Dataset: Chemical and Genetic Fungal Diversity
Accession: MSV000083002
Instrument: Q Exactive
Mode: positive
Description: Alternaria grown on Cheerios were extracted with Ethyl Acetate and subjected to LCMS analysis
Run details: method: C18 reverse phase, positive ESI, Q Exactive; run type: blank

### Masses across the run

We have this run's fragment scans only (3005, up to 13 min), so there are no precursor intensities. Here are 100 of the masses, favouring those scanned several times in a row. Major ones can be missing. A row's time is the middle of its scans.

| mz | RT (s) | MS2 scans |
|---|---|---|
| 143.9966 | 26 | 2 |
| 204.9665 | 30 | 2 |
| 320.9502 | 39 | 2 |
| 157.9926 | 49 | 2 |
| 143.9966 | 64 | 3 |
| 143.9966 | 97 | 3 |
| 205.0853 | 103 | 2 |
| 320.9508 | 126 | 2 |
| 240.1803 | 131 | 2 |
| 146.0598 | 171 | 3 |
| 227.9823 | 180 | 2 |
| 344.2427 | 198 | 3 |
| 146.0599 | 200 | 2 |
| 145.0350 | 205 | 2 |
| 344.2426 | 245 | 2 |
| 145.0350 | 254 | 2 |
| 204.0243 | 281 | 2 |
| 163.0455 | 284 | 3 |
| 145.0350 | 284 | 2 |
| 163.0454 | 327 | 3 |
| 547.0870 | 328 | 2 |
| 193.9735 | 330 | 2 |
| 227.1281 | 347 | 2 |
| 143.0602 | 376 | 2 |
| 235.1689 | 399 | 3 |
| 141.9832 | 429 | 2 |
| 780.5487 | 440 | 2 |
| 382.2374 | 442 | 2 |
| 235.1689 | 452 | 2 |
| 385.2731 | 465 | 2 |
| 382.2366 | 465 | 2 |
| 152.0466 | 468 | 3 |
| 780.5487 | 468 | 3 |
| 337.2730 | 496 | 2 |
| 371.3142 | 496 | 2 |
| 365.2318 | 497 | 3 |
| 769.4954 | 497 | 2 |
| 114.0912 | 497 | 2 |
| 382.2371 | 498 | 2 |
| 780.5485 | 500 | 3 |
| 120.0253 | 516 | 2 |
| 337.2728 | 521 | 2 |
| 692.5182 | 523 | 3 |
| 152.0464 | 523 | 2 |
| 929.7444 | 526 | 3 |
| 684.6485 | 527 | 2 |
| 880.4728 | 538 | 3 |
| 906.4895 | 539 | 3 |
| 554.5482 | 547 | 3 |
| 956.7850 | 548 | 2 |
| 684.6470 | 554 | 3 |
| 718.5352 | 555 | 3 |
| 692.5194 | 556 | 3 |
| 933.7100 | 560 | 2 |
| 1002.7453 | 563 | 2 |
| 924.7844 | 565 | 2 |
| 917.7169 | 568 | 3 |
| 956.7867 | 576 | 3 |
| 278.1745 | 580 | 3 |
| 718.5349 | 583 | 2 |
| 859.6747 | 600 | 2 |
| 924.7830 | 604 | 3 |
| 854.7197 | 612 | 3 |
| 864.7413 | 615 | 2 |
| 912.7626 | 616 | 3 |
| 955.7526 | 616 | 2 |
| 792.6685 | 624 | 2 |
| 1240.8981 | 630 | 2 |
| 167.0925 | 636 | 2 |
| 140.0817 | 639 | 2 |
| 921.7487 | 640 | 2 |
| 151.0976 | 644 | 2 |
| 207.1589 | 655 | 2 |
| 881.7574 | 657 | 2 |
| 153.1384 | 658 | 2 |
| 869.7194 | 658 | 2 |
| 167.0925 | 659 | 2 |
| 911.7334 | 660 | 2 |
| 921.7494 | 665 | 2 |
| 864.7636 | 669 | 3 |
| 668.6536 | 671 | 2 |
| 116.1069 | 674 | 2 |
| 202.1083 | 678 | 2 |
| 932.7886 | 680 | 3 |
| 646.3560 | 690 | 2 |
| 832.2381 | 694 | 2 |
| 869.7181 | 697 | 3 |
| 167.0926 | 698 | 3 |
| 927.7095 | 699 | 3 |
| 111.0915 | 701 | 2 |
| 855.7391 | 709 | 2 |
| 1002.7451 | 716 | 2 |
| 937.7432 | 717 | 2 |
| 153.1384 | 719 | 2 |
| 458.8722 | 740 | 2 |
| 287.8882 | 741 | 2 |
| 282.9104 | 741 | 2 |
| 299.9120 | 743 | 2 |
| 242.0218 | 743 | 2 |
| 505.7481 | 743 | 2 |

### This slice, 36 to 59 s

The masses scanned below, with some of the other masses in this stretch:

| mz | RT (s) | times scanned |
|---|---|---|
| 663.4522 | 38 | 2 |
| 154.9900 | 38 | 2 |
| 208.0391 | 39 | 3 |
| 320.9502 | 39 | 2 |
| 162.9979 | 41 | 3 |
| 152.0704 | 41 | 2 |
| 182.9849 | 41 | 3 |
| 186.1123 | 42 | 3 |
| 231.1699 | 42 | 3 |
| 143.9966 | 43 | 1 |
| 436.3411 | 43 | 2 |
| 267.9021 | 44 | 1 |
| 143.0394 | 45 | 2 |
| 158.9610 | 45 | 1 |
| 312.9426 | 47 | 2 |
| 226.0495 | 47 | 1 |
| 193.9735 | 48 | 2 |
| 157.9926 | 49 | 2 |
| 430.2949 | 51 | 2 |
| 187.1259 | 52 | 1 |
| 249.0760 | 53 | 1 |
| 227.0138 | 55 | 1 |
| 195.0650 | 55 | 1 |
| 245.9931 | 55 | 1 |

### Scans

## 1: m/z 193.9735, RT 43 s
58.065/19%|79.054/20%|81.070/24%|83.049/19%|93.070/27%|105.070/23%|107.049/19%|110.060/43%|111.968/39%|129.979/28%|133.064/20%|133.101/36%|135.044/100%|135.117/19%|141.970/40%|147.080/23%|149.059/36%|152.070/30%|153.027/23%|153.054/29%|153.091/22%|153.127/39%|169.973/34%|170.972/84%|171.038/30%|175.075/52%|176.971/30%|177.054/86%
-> No confident formula. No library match.

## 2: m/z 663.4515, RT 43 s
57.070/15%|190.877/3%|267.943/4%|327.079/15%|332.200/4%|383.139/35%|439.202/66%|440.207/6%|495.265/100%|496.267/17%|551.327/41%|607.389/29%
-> Likely Tris(2,4-di-tert-butylphenyl)phosphate, CC(C)(C)c1ccc(OP(=O)(Oc2ccc(C(C)(C)C)cc2C(C)(C)C)Oc2ccc(C(C)(C)C)cc2C(C)(C)C)c(C(C)(C)C)c1 or a close isomer (C42H63O4P, [M+H]+). Likely class: Organic phosphoric acids and derivatives.
Fragment ions: 57.070 C4H9+; 327.079 C18H16O4P+; 383.139 C22H24O4P+; 439.202 C26H32O4P+; 495.265 C30H40O4P+; 551.327 C34H48O4P+; 607.389 C38H56O4P+
Candidates for C42H63O4P [M+H]+, with the chance of each: 41% Tris(2,4-di-tert-butylphenyl)phosphate, CC(C)(C)c1ccc(OP(=O)(Oc2ccc(C(C)(C)C)cc2C(C)(C)C)Oc2ccc(C(C)(C)C)cc2C(C)(C)C)c(C(C)(C)C)c1; 59% something else

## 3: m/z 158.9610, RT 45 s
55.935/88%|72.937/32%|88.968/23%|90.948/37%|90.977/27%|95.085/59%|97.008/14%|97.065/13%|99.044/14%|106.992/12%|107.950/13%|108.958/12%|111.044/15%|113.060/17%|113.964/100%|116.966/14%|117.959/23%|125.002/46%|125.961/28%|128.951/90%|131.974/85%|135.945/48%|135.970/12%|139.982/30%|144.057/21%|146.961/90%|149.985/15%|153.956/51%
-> Likely iron adduct ion: FeC3H5NO3+.

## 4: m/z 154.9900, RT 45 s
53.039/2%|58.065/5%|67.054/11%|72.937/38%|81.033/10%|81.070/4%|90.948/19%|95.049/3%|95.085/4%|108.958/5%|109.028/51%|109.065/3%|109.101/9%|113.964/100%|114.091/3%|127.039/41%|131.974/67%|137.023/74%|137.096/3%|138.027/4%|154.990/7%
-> Likely iron adduct ion: FeC4H7N2O+.

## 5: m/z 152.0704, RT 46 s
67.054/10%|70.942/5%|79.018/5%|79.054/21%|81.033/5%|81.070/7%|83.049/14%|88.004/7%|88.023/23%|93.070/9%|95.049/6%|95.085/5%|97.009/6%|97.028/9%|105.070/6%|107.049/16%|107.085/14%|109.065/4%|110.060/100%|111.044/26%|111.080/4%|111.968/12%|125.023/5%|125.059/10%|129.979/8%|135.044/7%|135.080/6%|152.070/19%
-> Ion C8H10NO2+, likely [M+H]+ of C8H9NO2; structure open.
Fragment ions: 67.054 C5H7+; 79.018 C5H3O+; 79.054 C6H7+; 81.033 C5H5O+; 81.070 C6H9+; 83.049 C5H7O+; 93.070 C7H9+; 95.049 C6H7O+; 97.028 C5H5O2+; 107.049 C7H7O+; 109.065 C7H9O+; 110.060 C6H8NO+; 111.044 C6H7O2+; 125.059 C7H9O2+; 135.044 C8H7O2+; 152.070 precursor
Candidates for C8H9NO2 [M+H]+, with the chance of each: 34% Acetaminophen, CC(=O)Nc1ccc(O)cc1; 14% 2-Acetamidophenol, CC(=O)Nc1ccccc1O; 8% 3-Acetamidophenol, CC(=O)Nc1cccc(O)c1; 44% something else

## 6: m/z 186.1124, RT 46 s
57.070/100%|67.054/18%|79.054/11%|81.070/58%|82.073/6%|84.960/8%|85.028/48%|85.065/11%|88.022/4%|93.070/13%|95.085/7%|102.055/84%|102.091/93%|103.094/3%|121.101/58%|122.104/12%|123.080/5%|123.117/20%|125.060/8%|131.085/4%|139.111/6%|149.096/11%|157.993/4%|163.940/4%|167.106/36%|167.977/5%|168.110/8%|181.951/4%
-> Ion C9H16NO3+, likely [M+H]+ of C9H15NO3; structure open.
Fragment ions: 57.070 C4H9+; 67.054 C5H7+; 79.054 C6H7+; 81.070 C6H9+; 85.028 C4H5O2+; 85.065 C5H9O+; 93.070 C7H9+; 95.085 C7H11+; 102.055 C4H8NO2+; 102.091 C5H12NO+; 123.080 C8H11O+; 125.060 C7H9O2+
Candidates for C9H15NO3 [M+H]+, with the chance of each: 7% CC(=O)CC(=O)NC(=O)CC(C)C (in silico); 6% 2-methyl-N-(3-oxobutanoyl)butanamide, CCC(C)C(=O)NC(=O)CC(C)=O; 4% N-(3-oxobutanoyl)pentanamide, CCCCC(=O)NC(=O)CC(C)=O; 83% something else

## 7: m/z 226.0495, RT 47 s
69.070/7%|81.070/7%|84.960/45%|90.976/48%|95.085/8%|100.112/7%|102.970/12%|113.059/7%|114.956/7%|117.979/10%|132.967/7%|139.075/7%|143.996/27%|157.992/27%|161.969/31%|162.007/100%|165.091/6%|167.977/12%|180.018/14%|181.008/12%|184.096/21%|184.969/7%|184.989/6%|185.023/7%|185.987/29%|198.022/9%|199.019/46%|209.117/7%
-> Fragments with one fitting formula: 69.070 C5H9+. No confident formula. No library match.

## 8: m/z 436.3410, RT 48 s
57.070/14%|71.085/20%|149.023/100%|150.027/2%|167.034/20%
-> Ion C26H46NO4+, likely [M+NH4]+ of C26H42O4; structure open. Likely class: Benzene and substituted derivatives.
Fragment ions: 57.070 C4H9+; 71.085 C5H11+; 149.023 C8H5O3+; 167.034 C8H7O4+
Candidates for C26H42O4 [M+NH4]+, with the chance of each: 11% Dinonyl phthalate, CCCCCCCCCOC(=O)c1ccccc1C(=O)OCCCCCCCCC; 5% Octyl decyl phthalate, CCCCCCCCCCOC(=O)c1ccccc1C(=O)OCCCCCCCC; 4% 1-O-heptyl 2-O-undecyl benzene-1,2-dicarboxylate, CCCCCCCCCCCOC(=O)c1ccccc1C(=O)OCCCCCCC; 3% bis(2-ethylheptyl) benzene-1,2-dicarboxylate, CCCCCC(CC)COC(=O)c1ccccc1C(=O)OCC(CC)CCCCC; 77% something else

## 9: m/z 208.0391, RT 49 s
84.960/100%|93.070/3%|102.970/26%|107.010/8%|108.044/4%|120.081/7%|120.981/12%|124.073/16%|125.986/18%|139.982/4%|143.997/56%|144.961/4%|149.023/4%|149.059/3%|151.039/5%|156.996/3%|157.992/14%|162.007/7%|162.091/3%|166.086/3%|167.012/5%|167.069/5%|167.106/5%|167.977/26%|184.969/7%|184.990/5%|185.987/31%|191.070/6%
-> Tentative composition C8H11NNaO2S+. Another ion of the same compound would help confirm this.

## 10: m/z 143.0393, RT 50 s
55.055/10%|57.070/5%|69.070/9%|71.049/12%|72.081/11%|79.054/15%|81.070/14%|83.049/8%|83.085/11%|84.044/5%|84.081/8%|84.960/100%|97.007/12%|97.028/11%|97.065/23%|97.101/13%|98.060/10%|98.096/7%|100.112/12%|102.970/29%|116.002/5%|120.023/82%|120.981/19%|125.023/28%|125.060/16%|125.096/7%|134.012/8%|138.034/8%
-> Fragments with one fitting formula: 98.060 C5H8NO+, 97.065 C6H9O+, 84.044 C4H6NO+, 83.049 C5H7O+, 81.070 C6H9+, 79.054 C6H7+, 71.049 C4H7O+, 69.070 C5H9+, 55.055 C4H7+. No confident formula. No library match.

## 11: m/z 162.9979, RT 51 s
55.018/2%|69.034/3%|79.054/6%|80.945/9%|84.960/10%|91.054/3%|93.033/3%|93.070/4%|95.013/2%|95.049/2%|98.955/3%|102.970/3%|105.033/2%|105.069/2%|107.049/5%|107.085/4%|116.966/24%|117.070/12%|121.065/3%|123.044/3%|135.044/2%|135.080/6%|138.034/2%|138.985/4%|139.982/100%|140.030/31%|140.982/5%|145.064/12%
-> Reads as inorganic or metal-containing ion. This scan alone may not settle the call.

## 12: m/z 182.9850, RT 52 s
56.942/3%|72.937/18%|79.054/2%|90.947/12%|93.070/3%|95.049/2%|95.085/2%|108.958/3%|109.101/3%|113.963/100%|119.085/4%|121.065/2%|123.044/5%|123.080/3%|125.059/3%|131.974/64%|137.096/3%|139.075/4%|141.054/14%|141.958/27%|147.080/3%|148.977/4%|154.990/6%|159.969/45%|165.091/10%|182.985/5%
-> Reads as inorganic or metal-containing ion.

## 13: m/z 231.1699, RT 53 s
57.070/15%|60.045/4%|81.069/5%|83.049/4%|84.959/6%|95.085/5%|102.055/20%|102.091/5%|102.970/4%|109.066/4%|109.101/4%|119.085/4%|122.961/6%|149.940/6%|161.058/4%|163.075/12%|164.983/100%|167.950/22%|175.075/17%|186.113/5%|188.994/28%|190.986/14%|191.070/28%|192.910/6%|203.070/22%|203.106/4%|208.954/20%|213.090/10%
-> The ion is C11H23N2O3+. This scan alone may not settle the call.

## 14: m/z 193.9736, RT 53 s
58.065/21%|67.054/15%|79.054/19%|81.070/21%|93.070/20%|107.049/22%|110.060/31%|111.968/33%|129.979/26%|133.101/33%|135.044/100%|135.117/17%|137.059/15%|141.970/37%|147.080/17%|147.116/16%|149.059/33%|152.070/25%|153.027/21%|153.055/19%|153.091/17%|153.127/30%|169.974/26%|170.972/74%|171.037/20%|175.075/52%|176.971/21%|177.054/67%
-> No confident formula. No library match.

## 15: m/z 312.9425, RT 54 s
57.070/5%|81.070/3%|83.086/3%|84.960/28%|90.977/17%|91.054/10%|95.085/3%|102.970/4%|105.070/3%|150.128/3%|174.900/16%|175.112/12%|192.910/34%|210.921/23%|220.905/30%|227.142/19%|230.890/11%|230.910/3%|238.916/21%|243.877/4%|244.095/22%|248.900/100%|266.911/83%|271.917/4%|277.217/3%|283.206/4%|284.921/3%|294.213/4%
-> Reads as inorganic or metal-containing ion.

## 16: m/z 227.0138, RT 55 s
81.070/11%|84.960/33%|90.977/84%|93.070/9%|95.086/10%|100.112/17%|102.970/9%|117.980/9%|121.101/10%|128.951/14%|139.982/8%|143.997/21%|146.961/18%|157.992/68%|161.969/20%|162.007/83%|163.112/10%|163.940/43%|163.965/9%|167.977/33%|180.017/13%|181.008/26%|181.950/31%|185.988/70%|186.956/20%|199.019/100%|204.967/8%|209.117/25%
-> Precursor loses CO to 199.019, CH2O2 to 181.008. No confident formula. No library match.

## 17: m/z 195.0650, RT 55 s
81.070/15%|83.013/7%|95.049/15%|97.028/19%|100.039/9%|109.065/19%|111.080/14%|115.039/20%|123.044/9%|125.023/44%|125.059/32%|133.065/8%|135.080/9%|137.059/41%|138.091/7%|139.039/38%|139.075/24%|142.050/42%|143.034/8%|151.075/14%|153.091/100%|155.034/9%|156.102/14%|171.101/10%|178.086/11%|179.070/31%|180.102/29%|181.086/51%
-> Ion C10H11O4+, likely [M+H]+ of C10H10O4; structure open.
Fragment ions: 81.070 C6H9+; 83.013 C4H3O2+; 95.049 C6H7O+; 97.028 C5H5O2+; 109.065 C7H9O+; 111.080 C7H11O+; 115.039 C5H7O3+; 123.044 C7H7O2+; 125.023 C6H5O3+; 125.059 C7H9O2+; 133.065 C9H9O+; 137.059 C8H9O2+; 139.039 C7H7O3+; 139.075 C8H11O2+; 143.034 C6H7O4+; 151.075 C9H11O2+; 155.034 C7H7O4+

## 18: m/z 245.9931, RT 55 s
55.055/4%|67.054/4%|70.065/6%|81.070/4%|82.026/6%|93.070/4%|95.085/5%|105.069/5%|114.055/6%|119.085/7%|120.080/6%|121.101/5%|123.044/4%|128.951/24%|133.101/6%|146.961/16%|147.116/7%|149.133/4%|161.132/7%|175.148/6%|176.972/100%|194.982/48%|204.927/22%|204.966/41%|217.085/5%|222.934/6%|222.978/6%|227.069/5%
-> Reads as metal adduct ion.

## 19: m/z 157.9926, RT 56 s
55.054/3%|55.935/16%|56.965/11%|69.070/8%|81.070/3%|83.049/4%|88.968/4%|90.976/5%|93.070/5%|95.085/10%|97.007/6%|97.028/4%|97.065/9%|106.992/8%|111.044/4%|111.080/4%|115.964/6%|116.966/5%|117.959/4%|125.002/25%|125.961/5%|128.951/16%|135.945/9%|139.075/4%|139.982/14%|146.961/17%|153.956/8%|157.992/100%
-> Precursor loses H2O to 139.982. No confident formula. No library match.

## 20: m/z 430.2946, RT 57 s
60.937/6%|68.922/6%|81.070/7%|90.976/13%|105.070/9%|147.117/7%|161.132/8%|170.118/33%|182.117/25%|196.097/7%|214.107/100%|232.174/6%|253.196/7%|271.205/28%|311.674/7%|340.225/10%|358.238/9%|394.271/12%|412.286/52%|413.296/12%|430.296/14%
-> Likely CCC(C)c1c(O)c(C(=O)C2C3C(C)CC(C)CC3C=CC2C2(C)OC2C)c(O)n1C or a close isomer (C26H39NO4, [M+H]+).
Fragment ions: 81.070 C6H9+; 105.070 C8H9+; 147.117 C11H15+; 161.132 C12H17+; 170.118 C9H16NO2+; 182.117 C10H16NO2+; 196.097 C10H14NO3+; 214.107 C10H16NO4+; 271.205 C19H27O+; 358.238 C22H32NO3+; 430.296 precursor
Candidates for C26H39NO4 [M+H]+, with the chance of each: 36% CCC(C)c1c(O)c(C(=O)C2C3C(C)CC(C)CC3C=CC2C2(C)OC2C)c(O)n1C; 6% C=C(C(C)O)C1C=CC2CC(C)CC(C)C2C1C(O)=C1C(=O)C(C(C)CC)N(C)C1=O; 5% CC1=CC2CC(C)CC(C)C2C(C(=O)C2=C(O)C(C(C)C)N(C)C2=O)C1C1(C)OC1C; 3% CC(C)CC1C(=O)C(=C(O)C2C3C(C)CC(C)CC3C=CC2C2(C)OC2C)C(=O)N1C; 50% something else

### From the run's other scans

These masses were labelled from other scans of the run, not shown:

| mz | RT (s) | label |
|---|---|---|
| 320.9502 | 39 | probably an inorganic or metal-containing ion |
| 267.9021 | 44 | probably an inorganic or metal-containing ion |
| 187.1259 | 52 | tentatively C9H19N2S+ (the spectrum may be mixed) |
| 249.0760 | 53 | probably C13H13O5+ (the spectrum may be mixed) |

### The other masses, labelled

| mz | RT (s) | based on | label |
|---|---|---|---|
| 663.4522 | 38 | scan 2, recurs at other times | likely Tris(2,4-di-tert-butylphenyl)phosphate or an isomer, C42H63O4P [M+H]+, usually a lab contaminant (perhaps background, or a peak's tail) |
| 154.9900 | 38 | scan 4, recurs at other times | probably an iron adduct ion (perhaps background, or a peak's tail) |
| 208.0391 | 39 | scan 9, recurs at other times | tentatively C8H11NNaO2S+ (perhaps background, or a peak's tail) |
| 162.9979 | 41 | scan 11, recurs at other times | probably an inorganic or metal-containing ion (perhaps background, or a peak's tail) |
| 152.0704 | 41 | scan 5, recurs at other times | probably C8H9NO2 [M+H]+ (perhaps background, or a peak's tail) |
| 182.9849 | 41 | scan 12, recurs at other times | probably an inorganic or metal-containing ion (perhaps background, or a peak's tail) |
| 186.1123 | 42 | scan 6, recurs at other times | probably C9H15NO3 [M+H]+ (perhaps background, or a peak's tail) |
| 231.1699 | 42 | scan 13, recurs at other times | probably C11H23N2O3+ (perhaps background, or a peak's tail) |
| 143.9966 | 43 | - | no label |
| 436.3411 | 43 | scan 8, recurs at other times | probably C26H42O4 [M+NH4]+ (perhaps background, or a peak's tail) |
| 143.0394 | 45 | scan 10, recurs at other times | no label (perhaps background, or a peak's tail) |
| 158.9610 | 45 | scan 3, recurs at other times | probably an iron adduct ion (perhaps background, or a peak's tail) |
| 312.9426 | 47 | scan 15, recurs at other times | probably an inorganic or metal-containing ion (perhaps background, or a peak's tail) |
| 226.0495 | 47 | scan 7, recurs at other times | no label (perhaps background, or a peak's tail) |
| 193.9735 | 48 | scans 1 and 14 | no label |
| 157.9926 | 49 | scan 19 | no label |
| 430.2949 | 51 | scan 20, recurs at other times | likely CCC(C)c1c(O)c(C(=O)C2C3C(C)CC(C)CC3C=CC2C2(C)OC2C)c(O)n1C or an isomer, C26H39NO4 [M+H]+ (perhaps background, or a peak's tail) |
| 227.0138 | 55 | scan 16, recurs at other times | no label (perhaps background, or a peak's tail) |
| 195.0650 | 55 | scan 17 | probably C10H10O4 [M+H]+ |
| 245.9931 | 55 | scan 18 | probably a metal adduct ion |